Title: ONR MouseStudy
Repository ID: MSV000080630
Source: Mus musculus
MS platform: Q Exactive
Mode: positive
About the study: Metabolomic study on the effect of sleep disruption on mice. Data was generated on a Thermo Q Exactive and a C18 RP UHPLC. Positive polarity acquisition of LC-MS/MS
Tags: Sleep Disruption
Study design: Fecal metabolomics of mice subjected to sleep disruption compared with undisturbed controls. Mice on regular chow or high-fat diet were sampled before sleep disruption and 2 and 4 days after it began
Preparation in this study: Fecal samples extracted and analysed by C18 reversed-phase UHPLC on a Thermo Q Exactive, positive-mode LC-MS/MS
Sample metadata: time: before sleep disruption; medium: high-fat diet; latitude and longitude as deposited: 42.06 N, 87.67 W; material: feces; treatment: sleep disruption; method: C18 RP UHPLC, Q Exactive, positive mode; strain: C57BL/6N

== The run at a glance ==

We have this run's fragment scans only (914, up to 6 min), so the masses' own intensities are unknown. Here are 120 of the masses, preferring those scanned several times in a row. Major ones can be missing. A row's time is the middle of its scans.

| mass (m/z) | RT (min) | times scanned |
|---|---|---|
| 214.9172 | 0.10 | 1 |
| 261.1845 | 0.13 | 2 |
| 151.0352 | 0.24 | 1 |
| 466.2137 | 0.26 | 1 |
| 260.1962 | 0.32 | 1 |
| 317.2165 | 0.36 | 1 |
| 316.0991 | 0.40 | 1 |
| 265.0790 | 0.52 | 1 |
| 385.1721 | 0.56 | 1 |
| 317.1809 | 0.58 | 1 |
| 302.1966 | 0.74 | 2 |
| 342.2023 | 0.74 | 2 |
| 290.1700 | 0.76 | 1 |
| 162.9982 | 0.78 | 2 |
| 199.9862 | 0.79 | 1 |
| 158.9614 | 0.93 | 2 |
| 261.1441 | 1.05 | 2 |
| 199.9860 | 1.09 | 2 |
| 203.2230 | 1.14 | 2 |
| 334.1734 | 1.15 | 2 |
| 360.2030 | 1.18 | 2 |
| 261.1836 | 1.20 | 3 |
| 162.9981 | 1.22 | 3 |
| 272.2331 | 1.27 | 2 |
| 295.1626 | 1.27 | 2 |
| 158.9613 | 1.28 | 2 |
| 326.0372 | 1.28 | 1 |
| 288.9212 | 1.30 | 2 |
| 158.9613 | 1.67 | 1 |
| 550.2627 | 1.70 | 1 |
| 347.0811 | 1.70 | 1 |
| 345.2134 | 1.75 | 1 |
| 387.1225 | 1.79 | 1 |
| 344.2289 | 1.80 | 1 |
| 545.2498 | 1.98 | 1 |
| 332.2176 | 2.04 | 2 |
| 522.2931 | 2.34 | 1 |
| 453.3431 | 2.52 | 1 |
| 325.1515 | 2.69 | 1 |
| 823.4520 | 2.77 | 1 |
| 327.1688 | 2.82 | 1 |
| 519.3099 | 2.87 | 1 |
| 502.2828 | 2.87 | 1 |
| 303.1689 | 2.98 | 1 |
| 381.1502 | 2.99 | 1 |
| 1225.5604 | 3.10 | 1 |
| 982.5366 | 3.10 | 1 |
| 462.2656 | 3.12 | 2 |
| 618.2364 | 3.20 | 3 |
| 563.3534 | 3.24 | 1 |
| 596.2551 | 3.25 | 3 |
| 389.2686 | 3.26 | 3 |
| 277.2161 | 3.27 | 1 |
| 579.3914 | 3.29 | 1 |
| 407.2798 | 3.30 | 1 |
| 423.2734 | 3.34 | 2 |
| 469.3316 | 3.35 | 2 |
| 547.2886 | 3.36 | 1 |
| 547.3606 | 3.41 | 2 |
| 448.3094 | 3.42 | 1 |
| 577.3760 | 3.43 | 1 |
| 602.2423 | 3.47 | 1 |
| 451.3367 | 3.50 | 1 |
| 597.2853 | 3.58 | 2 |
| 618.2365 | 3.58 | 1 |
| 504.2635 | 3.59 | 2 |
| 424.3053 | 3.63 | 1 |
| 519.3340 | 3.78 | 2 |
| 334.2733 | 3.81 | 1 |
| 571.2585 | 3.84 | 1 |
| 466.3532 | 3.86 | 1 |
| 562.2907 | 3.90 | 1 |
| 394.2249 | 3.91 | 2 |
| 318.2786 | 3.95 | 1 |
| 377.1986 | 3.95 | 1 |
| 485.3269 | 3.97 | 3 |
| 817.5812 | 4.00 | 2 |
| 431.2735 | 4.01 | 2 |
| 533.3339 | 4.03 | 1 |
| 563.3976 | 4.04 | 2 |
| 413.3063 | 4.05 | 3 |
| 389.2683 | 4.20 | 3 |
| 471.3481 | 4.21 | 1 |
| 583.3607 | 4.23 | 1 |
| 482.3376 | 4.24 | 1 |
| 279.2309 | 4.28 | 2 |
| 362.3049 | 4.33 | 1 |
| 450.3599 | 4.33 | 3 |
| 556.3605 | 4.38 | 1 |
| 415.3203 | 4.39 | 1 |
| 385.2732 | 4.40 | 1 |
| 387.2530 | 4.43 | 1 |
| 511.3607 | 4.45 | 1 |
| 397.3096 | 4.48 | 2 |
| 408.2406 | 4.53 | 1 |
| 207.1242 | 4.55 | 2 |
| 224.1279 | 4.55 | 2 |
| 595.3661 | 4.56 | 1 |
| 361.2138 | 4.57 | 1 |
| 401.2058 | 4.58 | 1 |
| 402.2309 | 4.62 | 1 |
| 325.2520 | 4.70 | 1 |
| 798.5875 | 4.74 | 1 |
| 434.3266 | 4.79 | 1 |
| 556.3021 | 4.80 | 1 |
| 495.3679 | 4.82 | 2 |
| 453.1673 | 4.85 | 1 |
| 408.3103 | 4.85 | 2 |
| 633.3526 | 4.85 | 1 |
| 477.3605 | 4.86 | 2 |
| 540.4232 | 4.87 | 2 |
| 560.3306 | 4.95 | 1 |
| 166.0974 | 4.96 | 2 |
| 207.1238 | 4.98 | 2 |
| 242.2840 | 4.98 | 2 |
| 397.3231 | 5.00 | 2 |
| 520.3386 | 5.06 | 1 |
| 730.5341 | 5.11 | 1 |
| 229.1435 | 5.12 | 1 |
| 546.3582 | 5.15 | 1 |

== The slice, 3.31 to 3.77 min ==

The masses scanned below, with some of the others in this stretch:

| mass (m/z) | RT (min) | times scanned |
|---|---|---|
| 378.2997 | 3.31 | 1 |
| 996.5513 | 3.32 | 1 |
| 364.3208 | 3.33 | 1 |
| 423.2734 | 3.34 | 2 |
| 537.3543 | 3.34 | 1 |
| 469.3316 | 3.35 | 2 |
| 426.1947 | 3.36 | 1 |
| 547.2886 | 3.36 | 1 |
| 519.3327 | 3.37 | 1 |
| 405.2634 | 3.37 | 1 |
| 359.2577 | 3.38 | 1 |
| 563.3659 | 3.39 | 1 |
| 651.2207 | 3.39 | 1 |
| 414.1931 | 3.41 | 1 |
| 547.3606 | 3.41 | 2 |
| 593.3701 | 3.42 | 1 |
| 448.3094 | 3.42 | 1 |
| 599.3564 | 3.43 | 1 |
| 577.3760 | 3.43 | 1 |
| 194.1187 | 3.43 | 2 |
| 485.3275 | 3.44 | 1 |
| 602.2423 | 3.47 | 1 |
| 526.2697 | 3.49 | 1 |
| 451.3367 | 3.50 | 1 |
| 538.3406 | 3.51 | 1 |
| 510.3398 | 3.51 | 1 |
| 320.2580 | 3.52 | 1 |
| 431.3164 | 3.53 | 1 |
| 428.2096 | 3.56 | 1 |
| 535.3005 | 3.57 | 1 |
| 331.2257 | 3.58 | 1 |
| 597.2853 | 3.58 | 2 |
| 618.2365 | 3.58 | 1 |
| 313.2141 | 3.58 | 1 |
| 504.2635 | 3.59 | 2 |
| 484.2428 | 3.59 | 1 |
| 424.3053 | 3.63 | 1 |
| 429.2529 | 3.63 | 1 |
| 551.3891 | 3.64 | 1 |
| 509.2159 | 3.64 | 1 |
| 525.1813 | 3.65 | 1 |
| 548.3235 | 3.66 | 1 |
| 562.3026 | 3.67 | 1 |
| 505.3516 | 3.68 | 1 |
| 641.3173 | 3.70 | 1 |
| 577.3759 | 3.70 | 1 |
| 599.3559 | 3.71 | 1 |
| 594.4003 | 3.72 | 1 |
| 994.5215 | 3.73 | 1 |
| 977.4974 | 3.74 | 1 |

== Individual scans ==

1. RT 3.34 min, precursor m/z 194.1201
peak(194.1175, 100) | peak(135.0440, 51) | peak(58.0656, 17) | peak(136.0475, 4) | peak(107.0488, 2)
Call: Ion C11H16NO2+, likely [M+H]+ of C11H15NO2; structure open. Confidence 0.85.
Peak formulas, by exact mass: 58.0656: C3H8N+; 107.0488: C7H7O+ loss of C4H9NO; 135.0440: C8H7O2+ loss of C3H9N; 194.1175: precursor
Possible structures for C11H15NO2 [M+H]+ (probability): 35% Butyl 4-aminobenzoate, CCCCOC(=O)c1ccc(N)cc1; 4% pentyl pyridine-4-carboxylate, CCCCCOC(=O)c1ccncc1; 61% none of these

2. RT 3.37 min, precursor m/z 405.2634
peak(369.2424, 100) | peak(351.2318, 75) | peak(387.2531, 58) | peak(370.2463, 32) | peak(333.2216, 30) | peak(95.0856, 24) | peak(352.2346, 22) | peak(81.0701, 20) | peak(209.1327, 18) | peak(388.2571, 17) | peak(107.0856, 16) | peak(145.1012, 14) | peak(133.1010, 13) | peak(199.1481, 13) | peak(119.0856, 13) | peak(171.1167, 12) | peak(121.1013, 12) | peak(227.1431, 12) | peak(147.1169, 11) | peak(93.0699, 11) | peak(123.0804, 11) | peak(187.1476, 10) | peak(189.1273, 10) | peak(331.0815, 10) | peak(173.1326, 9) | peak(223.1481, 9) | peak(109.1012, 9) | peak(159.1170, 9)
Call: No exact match. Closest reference: 3alpha,6beta,7beta,12alpha-Tetrahydroxy-5beta-cholan-24-oic Acid, CC(CCC(=O)O)C1CCC2C3C(O)C(O)C4CC(O)CCC4(C)C3CC(O)C12C ([M+H-2H2O]+ 389.2686), shifted by +15.9949 (+O). 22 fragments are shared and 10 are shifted. That gives C24H37O5+. The scaffold is a hypothesis.
Peak formulas, by exact mass: 95.0856: C7H11+; 107.0856: C8H11+; 119.0856: C9H11+; 123.0804: C8H11O+; 133.1010: C10H13+; 145.1012: C11H13+; 147.1169: C11H15+; 159.1170: C12H15+; 171.1167: C13H15+; 173.1326: C13H17+; 187.1476: C14H19+; 189.1273: C13H17O+; 199.1481: C15H19+; 209.1327: C16H17+; 227.1431: C16H19O+; 333.2216: C24H29O+; 351.2318: C24H31O2+ loss of 3 H2O; 369.2424: C24H33O3+ loss of 2 H2O; 387.2531: C24H35O4+ loss of H2O

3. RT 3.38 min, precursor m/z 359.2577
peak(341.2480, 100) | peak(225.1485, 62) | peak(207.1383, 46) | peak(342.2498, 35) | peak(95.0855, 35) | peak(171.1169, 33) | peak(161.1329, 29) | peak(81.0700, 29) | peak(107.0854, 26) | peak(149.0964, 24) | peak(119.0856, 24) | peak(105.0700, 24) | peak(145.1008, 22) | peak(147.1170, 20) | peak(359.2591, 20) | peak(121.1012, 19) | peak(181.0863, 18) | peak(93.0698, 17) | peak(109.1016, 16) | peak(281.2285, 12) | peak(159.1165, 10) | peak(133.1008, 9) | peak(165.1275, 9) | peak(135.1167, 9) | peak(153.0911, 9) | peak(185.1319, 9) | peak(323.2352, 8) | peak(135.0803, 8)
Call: Ion formula C23H35O3+; adduct and structure open. Confidence 0.96.
Peak formulas, by exact mass: 81.0700: C6H9+; 93.0698: C7H9+; 95.0855: C7H11+; 105.0700: C8H9+; 107.0854: C8H11+; 109.1016: C8H13+; 119.0856: C9H11+; 121.1012: C9H13+; 133.1008: C10H13+; 135.0803: C9H11O+; 135.1167: C10H15+; 145.1008: C11H13+; 147.1170: C11H15+; 149.0964: C10H13O+; 153.0911: C9H13O2+; 159.1165: C12H15+; 161.1329: C12H17+; 165.1275: C11H17O+; 171.1169: C13H15+; 181.0863: C10H13O3+; 185.1319: C14H17+; 207.1383: C13H19O2+; 225.1485: C13H21O3+; 281.2285: C21H29+ loss of C2H6O3; 323.2352: C23H31O+ loss of 2 H2O; 341.2480: C23H33O2+ loss of H2O; 359.2591: precursor

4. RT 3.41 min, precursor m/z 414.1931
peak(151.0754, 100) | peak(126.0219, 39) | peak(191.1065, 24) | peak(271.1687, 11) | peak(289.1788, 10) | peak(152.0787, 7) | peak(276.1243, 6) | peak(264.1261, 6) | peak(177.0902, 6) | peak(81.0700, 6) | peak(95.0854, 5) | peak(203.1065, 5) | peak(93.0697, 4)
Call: Ion C20H32NO6S+, likely [M+H]+ of C20H31NO6S; structure open. This scan alone may not settle the call. Confidence 0.77.
Peak formulas, by exact mass: 81.0700: C6H9+; 93.0697: C7H9+; 95.0854: C7H11+; 126.0219: C2H8NO3S+; 151.0754: C9H11O2+; 177.0902: C11H13O2+; 191.1065: C12H15O2+; 203.1065: C13H15O2+; 264.1261: C11H22NO4S+; 271.1687: C18H23O2+; 289.1788: C18H25O3+
Possible structures for C20H31NO6S [M+H]+ (probability): 16% Cc1c(O)cc2c(c1C)OC(C)(CCCC(C)C(=O)NCCS(=O)(=O)O)CC2 (in silico); 84% none of these

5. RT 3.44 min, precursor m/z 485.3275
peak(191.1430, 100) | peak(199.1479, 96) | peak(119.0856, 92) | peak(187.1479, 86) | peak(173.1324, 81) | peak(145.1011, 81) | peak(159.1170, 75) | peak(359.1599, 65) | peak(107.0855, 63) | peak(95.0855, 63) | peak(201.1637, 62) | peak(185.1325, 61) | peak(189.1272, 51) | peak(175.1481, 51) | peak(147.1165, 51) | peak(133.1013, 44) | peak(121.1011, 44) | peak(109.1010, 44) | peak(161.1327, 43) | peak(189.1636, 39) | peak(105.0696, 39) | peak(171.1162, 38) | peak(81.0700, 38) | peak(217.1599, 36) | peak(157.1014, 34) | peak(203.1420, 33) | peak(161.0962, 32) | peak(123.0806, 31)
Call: Ion formula C30H45O5+; adduct and structure open. Confidence 1.00.
Peak formulas, by exact mass: 81.0700: C6H9+; 95.0855: C7H11+; 105.0696: C8H9+; 107.0855: C8H11+; 109.1010: C8H13+; 119.0856: C9H11+; 121.1011: C9H13+; 123.0806: C8H11O+; 133.1013: C10H13+; 145.1011: C11H13+; 147.1165: C11H15+; 157.1014: C12H13+; 159.1170: C12H15+; 161.0962: C11H13O+; 161.1327: C12H17+; 171.1162: C13H15+; 173.1324: C13H17+; 175.1481: C13H19+; 185.1325: C14H17+; 187.1479: C14H19+; 189.1272: C13H17O+; 189.1636: C14H21+; 191.1430: C13H19O+; 199.1479: C15H19+; 201.1637: C15H21+; 203.1420: C14H19O+; 217.1599: C15H21O+

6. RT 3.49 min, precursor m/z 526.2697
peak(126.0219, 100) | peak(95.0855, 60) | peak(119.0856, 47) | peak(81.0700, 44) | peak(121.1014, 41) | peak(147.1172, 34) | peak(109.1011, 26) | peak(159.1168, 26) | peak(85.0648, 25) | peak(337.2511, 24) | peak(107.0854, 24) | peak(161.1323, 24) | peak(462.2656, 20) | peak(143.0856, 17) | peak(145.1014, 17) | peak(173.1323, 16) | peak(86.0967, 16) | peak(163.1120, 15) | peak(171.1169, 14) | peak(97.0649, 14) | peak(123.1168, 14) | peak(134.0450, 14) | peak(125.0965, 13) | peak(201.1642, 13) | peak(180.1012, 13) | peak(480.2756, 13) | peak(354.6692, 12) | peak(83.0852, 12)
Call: By mass alone: 173.1323 C13H17+, 171.1169 C13H15+, 161.1323 C12H17+, 159.1168 C12H15+, 147.1172 C11H15+, 145.1014 C11H13+, 143.0856 C11H11+, 123.1168 C9H15+, 121.1014 C9H13+, 119.0856 C9H11+, 109.1011 C8H13+, 107.0854 C8H11+, 95.0855 C7H11+, 86.0967 C5H12N+, 83.0852 C6H11+, 81.0700 C6H9+. Commonly read as 86.0967 (leucine or isoleucine immonium), though other structures fit. Formula: undetermined. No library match.

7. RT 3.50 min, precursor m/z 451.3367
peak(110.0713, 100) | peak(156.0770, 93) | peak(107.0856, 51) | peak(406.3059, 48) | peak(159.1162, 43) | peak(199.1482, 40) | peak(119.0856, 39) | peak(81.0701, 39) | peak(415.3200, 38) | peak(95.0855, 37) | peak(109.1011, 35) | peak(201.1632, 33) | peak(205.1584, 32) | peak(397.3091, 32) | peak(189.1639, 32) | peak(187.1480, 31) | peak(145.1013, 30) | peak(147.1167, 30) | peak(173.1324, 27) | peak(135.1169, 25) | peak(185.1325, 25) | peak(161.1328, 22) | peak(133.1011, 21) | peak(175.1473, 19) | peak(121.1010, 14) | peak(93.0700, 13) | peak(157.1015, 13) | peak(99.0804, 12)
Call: By mass alone: 173.1324 C13H17+, 161.1328 C12H17+, 157.1015 C12H13+, 147.1167 C11H15+, 145.1013 C11H13+, 135.1169 C10H15+, 133.1011 C10H13+, 121.1010 C9H13+, 119.0856 C9H11+, 109.1011 C8H13+, 107.0856 C8H11+, 95.0855 C7H11+, 93.0700 C7H9+, 81.0701 C6H9+. Formula: undetermined. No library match.

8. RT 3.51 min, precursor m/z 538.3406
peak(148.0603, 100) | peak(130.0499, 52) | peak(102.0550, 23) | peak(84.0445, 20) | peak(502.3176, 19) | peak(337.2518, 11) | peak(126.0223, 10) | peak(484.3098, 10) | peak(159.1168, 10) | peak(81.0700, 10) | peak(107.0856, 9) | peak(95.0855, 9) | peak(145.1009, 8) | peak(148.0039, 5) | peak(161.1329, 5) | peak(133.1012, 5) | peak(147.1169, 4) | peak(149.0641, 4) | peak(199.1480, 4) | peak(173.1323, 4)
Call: Formula C29H47NO8, ion [M+H]+. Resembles Glu-aMCA (CC(CCC(=O)NC(CCC(=O)O)C(=O)O)C1CCC2C3C(O)C(O)C4CC(O)CCC4(C)C3CCC12C) but not peak for peak; possibly an isomer.
Peak formulas, by exact mass: 81.0700: C6H9+; 84.0445: C4H6NO+; 95.0855: C7H11+; 102.0550: C4H8NO2+; 107.0856: C8H11+; 130.0499: C5H8NO3+; 133.1012: C10H13+; 145.1009: C11H13+; 147.1169: C11H15+; 148.0603: C5H10NO4+; 159.1168: C12H15+; 161.1329: C12H17+; 173.1323: C13H17+; 199.1480: C15H19+; 502.3176: C29H44NO6+ loss of 2 H2O

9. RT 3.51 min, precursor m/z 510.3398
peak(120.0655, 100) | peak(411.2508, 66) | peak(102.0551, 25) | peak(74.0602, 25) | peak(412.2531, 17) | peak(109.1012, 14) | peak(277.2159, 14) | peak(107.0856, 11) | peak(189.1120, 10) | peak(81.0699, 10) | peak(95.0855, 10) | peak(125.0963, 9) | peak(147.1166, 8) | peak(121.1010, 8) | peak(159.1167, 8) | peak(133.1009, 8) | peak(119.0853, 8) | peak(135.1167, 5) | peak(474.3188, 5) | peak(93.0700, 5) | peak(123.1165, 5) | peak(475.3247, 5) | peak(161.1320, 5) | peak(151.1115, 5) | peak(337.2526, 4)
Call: Ion C28H48NO7+, likely [M+H]+ of C28H47NO7; structure open. Confidence 0.80. Class: Steroids and steroid derivatives.
Peak formulas, by exact mass: 74.0602: C3H8NO+; 81.0699: C6H9+; 93.0700: C7H9+; 95.0855: C7H11+; 102.0551: C4H8NO2+; 107.0856: C8H11+; 109.1012: C8H13+; 119.0853: C9H11+; 120.0655: C4H10NO3+; 121.1010: C9H13+; 123.1165: C9H15+; 125.0963: C8H13O+; 133.1009: C10H13+; 135.1167: C10H15+; 147.1166: C11H15+; 151.1115: C10H15O+; 159.1167: C12H15+; 161.1320: C12H17+; 189.1120: C9H17O4+; 277.2159: C18H29O2+; 411.2508: C26H35O4+; 474.3188: C28H44NO5+ loss of 2 H2O
Possible structures for C28H47NO7 [M+H]+ (probability): 8% Thr-bMCA, CC(O)C(NC(=O)CCC(C)C1CCC2C3C(O)C(O)C4CC(O)CCC4(C)C3CCC12C)C(=O)O (in silico); 5% Thr-CA, CC(O)C(NC(=O)CCC(C)C1CCC2C3C(O)CC4CC(O)CCC4(C)C3CC(O)C12C)C(=O)O; 87% none of these

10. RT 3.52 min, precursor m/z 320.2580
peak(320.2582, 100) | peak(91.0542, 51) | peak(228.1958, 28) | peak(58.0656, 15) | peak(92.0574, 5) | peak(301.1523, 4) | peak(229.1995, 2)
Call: Ion C20H34NO2+, likely [M]+ of C20H34NO2; structure open. Confidence 0.93. Class: Benzene and substituted derivatives.
Peak formulas, by exact mass: 58.0656: C3H8N+; 91.0542: C7H7+; 228.1958: C13H26NO2+ loss of C7H8; 320.2582: precursor
Possible structures for C20H34NO2 [M]+ (probability): 17% C[N+](C)(CCCCCCCCCCC(=O)O)Cc1ccccc1 (in silico); 83% none of these

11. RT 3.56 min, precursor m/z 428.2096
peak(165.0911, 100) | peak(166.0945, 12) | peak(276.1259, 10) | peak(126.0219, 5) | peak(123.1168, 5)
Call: Ion formula C21H34NO6S+; adduct and structure open. Confidence 0.95.
Peak formulas, by exact mass: 123.1168: C9H15+; 126.0219: C2H8NO3S+; 165.0911: C10H13O2+; 276.1259: C12H22NO4S+

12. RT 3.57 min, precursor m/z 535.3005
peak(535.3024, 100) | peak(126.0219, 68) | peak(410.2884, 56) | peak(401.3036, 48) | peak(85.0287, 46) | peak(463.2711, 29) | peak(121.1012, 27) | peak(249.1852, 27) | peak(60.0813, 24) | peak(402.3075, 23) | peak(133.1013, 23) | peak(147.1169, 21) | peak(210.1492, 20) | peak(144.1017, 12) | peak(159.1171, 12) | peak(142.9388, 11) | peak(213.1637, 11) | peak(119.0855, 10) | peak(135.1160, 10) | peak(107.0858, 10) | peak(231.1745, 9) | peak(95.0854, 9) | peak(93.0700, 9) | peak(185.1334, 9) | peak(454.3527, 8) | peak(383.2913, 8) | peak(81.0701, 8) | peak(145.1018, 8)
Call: By mass alone: 159.1171 C12H15+, 147.1169 C11H15+, 145.1018 C11H13+, 133.1013 C10H13+, 121.1012 C9H13+, 119.0855 C9H11+, 107.0858 C8H11+, 95.0854 C7H11+, 93.0700 C7H9+, 85.0287 C4H5O2+, 81.0701 C6H9+, 60.0813 C3H10N+. Commonly read as 85.0287 (the acylcarnitine marker), though other structures fit. Candidate ion formulas, none certain: C28H43N2O8+ 0.14. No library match.

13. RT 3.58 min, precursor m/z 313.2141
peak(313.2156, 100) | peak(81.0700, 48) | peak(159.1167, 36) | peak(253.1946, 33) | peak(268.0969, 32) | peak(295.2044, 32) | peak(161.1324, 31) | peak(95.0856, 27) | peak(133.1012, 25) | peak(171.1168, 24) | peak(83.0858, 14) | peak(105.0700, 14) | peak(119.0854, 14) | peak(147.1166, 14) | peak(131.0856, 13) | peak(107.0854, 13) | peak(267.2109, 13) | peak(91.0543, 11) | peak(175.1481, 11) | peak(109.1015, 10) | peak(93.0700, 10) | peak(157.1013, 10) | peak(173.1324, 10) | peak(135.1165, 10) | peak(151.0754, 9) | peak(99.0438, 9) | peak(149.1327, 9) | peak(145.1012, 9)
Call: Tentative composition C21H29O2+. This ion alone may not settle the call. Confidence 0.68.
Peak formulas, by exact mass: 81.0700: C6H9+; 83.0858: C6H11+; 91.0543: C7H7+; 93.0700: C7H9+; 95.0856: C7H11+; 99.0438: C5H7O2+; 105.0700: C8H9+; 107.0854: C8H11+; 109.1015: C8H13+; 119.0854: C9H11+; 131.0856: C10H11+; 133.1012: C10H13+; 135.1165: C10H15+; 145.1012: C11H13+; 147.1166: C11H15+; 149.1327: C11H17+; 151.0754: C9H11O2+; 157.1013: C12H13+; 159.1167: C12H15+; 161.1324: C12H17+; 171.1168: C13H15+; 173.1324: C13H17+; 175.1481: C13H19+; 253.1946: C19H25+ loss of C2H4O2; 267.2109: C20H27+ loss of CH2O2; 295.2044: C21H27O+ loss of H2O; 313.2156: precursor

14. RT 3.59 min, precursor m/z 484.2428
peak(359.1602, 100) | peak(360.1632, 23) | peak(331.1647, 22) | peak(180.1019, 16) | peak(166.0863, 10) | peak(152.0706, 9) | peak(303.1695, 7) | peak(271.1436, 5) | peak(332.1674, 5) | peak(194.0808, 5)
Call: Ion C26H34N3O6+, likely [M+H]+ of C26H33N3O6; structure open. Confidence 0.93. Class: Tetrapyrroles and derivatives.
Peak formulas, by exact mass: 152.0706: C8H10NO2+; 166.0863: C9H12NO2+; 180.1019: C10H14NO2+; 194.0808: C10H12NO3+; 271.1436: C16H19N2O2+; 303.1695: C17H23N2O3+; 331.1647: C18H23N2O4+; 359.1602: C19H23N2O5+

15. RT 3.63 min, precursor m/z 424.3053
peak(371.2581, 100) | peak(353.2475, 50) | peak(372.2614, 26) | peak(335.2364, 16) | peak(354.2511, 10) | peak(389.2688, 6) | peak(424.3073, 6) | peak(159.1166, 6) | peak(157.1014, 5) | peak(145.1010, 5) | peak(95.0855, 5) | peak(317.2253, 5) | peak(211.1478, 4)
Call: Ion formula C24H42NO5+; adduct and structure open. Confidence 1.00. Class: Steroids and steroid derivatives. May be an in-source fragment.
Peak formulas, by exact mass: 95.0855: C7H11+; 145.1010: C11H13+; 157.1014: C12H13+; 159.1166: C12H15+; 211.1478: C16H19+; 335.2364: C24H31O+; 353.2475: C24H33O2+; 371.2581: C24H35O3+ loss of 2 H2O + NH3; 389.2688: C24H37O4+ loss of H2O + NH3; 424.3073: precursor

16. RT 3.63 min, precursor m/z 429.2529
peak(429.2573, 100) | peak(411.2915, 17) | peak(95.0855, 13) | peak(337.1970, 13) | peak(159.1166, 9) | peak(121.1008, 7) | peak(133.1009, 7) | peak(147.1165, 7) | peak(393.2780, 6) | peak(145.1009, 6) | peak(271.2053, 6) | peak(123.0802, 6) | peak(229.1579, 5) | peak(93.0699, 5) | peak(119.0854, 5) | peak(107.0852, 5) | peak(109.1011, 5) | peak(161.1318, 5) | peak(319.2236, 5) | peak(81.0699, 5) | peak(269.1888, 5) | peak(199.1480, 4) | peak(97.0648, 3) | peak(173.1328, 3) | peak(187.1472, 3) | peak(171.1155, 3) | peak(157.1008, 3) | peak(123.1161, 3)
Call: Precursor loses HCl to 393.2780. By mass alone: 173.1328 C13H17+, 159.1166 C12H15+, 157.1008 C12H13+, 147.1165 C11H15+, 145.1009 C11H13+, 133.1009 C10H13+, 121.1008 C9H13+, 119.0854 C9H11+, 109.1011 C8H13+, 107.0852 C8H11+, 95.0855 C7H11+, 93.0699 C7H9+, 81.0699 C6H9+. Formula: undetermined. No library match.

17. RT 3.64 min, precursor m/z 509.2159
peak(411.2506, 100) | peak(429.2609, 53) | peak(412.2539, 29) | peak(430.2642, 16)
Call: Ion C24H38NaO8S+, likely [M+Na]+ of C24H38O8S; structure open. Confidence 0.99. Class: Steroids and steroid derivatives.
Peak formulas, by exact mass: 411.2506: C24H36NaO4+ loss of H2O4S; 429.2609: C24H38NaO5+ loss of SO3
Possible structures for C24H38O8S [M+Na]+ (probability): 13% CC(CCC(=O)O)C1CCC2C3C(O)CC4CC(OS(=O)(=O)O)CCC4(C)C3CC(=O)C12C (in silico); 13% CC(CCC(=O)O)C1CCC2C3C(OS(=O)(=O)O)CC4CC(=O)CCC4(C)C3CC(O)C12C; 3% CC(CCC(=O)O)C1CCC2C3C(=O)CC4CC(O)CCC4(C)C3CC(OS(=O)(=O)O)C12C (in silico); 71% none of these

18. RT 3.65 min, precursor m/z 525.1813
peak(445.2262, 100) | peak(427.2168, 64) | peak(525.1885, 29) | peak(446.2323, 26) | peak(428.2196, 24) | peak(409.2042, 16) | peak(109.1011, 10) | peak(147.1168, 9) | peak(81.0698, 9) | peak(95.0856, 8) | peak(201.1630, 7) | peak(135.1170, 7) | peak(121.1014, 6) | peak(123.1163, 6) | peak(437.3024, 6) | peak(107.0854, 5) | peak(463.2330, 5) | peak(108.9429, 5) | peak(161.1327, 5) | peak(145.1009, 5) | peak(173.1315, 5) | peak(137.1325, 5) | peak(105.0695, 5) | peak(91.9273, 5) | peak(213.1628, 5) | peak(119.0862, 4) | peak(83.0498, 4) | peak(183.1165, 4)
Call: Precursor loses SO3 to 445.2262. By mass alone: 161.1327 C12H17+, 147.1168 C11H15+, 145.1009 C11H13+, 135.1170 C10H15+, 123.1163 C9H15+, 121.1014 C9H13+, 109.1011 C8H13+, 107.0854 C8H11+, 95.0856 C7H11+, 81.0698 C6H9+. Candidate ion formulas, none certain: C22H37O10S2+ 0.16. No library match.

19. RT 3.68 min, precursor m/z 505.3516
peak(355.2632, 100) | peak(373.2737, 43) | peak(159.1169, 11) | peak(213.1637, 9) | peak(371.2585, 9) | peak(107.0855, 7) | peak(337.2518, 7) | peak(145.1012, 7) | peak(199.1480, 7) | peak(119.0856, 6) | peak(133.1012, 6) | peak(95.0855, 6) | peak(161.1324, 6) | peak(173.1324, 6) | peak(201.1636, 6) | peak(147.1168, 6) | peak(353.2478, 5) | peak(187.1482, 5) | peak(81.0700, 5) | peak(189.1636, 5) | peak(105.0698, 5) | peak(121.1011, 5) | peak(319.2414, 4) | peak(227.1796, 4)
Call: Ion formula C30H49O6+; adduct and structure open. Confidence 1.00.
Peak formulas, by exact mass: 81.0700: C6H9+; 95.0855: C7H11+; 105.0698: C8H9+; 107.0855: C8H11+; 119.0856: C9H11+; 121.1011: C9H13+; 133.1012: C10H13+; 145.1012: C11H13+; 147.1168: C11H15+; 159.1169: C12H15+; 161.1324: C12H17+; 173.1324: C13H17+; 187.1482: C14H19+; 189.1636: C14H21+; 199.1480: C15H19+; 201.1636: C15H21+; 213.1637: C16H21+; 227.1796: C17H23+; 355.2632: C24H35O2+; 371.2585: C24H35O3+; 373.2737: C24H37O3+

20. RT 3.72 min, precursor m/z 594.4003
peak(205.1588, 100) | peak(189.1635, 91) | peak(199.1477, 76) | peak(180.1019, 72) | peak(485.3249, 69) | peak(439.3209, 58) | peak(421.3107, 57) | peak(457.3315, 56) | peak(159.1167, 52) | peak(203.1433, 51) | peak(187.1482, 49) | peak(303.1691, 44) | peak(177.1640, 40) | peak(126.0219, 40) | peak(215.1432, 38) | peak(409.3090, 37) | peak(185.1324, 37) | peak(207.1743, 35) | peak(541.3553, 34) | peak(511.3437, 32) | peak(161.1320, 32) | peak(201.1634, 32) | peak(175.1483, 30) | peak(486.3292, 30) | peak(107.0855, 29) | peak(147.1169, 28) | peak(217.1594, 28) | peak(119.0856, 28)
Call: Ion formula C33H56NO8+; adduct and structure open. Confidence 0.97.
Peak formulas, by exact mass: 107.0855: C8H11+; 119.0856: C9H11+; 147.1169: C11H15+; 159.1167: C12H15+; 161.1320: C12H17+; 175.1483: C13H19+; 177.1640: C13H21+; 180.1019: C10H14NO2+; 185.1324: C14H17+; 187.1482: C14H19+; 189.1635: C14H21+; 199.1477: C15H19+; 201.1634: C15H21+; 203.1433: C14H19O+; 205.1588: C14H21O+; 207.1743: C14H23O+; 215.1432: C15H19O+; 217.1594: C15H21O+; 457.3315: C29H45O4+; 485.3249: C30H45O5+; 511.3437: C32H47O5+; 541.3553: C33H49O6+ loss of 2 H2O + NH3

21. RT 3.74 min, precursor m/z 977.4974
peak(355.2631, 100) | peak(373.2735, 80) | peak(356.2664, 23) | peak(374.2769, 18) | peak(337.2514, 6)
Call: Ion formula C48H81O16S2+; adduct and structure open. Confidence 1.00. Class: Steroids and steroid derivatives.
Peak formulas, by exact mass: 337.2514: C24H33O+; 355.2631: C24H35O2+; 373.2735: C24H37O3+
Possible structures for C24H40O8S [2M+H]+ (probability): 13% Cholic acid 3-sulfate, CC(CCC(=O)O)C1CCC2C3C(O)CC4CC(OS(=O)(=O)O)CCC4(C)C3CC(O)C12C; 87% none of these

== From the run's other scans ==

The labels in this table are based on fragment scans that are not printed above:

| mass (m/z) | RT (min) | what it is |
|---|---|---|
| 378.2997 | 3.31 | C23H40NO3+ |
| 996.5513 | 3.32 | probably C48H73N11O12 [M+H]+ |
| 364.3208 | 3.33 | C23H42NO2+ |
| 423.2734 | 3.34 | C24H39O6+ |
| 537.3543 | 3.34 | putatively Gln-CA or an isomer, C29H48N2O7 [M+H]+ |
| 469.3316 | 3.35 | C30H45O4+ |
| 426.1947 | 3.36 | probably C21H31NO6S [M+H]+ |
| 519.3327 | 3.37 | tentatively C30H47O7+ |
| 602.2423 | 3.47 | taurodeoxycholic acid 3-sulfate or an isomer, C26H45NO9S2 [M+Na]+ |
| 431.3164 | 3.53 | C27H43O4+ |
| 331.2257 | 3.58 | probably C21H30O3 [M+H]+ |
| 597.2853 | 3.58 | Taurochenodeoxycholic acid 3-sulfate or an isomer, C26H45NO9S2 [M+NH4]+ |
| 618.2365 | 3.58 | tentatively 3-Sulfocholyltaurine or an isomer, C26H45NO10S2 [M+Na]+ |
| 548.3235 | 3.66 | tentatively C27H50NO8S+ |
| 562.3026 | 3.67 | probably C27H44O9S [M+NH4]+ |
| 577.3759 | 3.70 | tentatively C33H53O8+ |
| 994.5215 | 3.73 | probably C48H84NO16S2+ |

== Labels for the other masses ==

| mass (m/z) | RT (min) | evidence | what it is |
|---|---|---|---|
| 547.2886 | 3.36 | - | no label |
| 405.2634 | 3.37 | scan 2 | C24H37O5+ |
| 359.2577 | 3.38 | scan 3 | C23H35O3+ |
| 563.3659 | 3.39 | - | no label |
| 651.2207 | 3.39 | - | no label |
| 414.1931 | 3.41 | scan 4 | probably C20H31NO6S [M+H]+ |
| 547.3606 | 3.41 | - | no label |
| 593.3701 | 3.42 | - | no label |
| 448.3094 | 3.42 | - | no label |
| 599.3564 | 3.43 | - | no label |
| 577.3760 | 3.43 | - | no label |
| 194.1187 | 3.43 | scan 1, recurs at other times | probably C11H15NO2 [M+H]+ (perhaps background, or a peak's tail) |
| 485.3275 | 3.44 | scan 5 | C30H45O5+ |
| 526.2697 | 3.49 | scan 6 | no label |
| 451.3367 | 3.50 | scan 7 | no label |
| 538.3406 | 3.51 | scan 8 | tentatively Glu-aMCA or an isomer, C29H47NO8 [M+H]+ |
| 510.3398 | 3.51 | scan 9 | probably C28H47NO7 [M+H]+ |
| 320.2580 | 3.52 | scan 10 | probably C20H34NO2 [M]+ |
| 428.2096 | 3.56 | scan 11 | C21H34NO6S+ |
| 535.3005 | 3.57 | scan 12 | no label |
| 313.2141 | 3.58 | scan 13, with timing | probably [M+H-H2O]+ of the molecule that gives 331.2257 (C21H30O3) |
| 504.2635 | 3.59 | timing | probably [M+NH4]+ of the molecule that gives 509.2159 (C24H38O8S) |
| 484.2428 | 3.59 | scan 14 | probably C26H33N3O6 [M+H]+ |
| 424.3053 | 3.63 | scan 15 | C24H42NO5+ |
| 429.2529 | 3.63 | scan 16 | no label |
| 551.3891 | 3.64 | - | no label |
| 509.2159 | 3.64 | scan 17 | probably C24H38O8S [M+Na]+ |
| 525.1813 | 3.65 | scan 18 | no label |
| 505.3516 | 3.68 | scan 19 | C30H49O6+ |
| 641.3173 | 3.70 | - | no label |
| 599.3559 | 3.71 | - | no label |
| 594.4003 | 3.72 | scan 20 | C33H56NO8+ |
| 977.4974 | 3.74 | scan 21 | C48H81O16S2+ |

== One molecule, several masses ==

- At 3.58 min, 2 masses probably come from one molecule, C21H30O3: 331.2257 [M+H]+ and 313.2141 [M+H-H2O]+.
- At 3.64 min, 2 masses probably come from one molecule, C24H38O8S: 509.2159 [M+Na]+ and 504.2635 [M+NH4]+.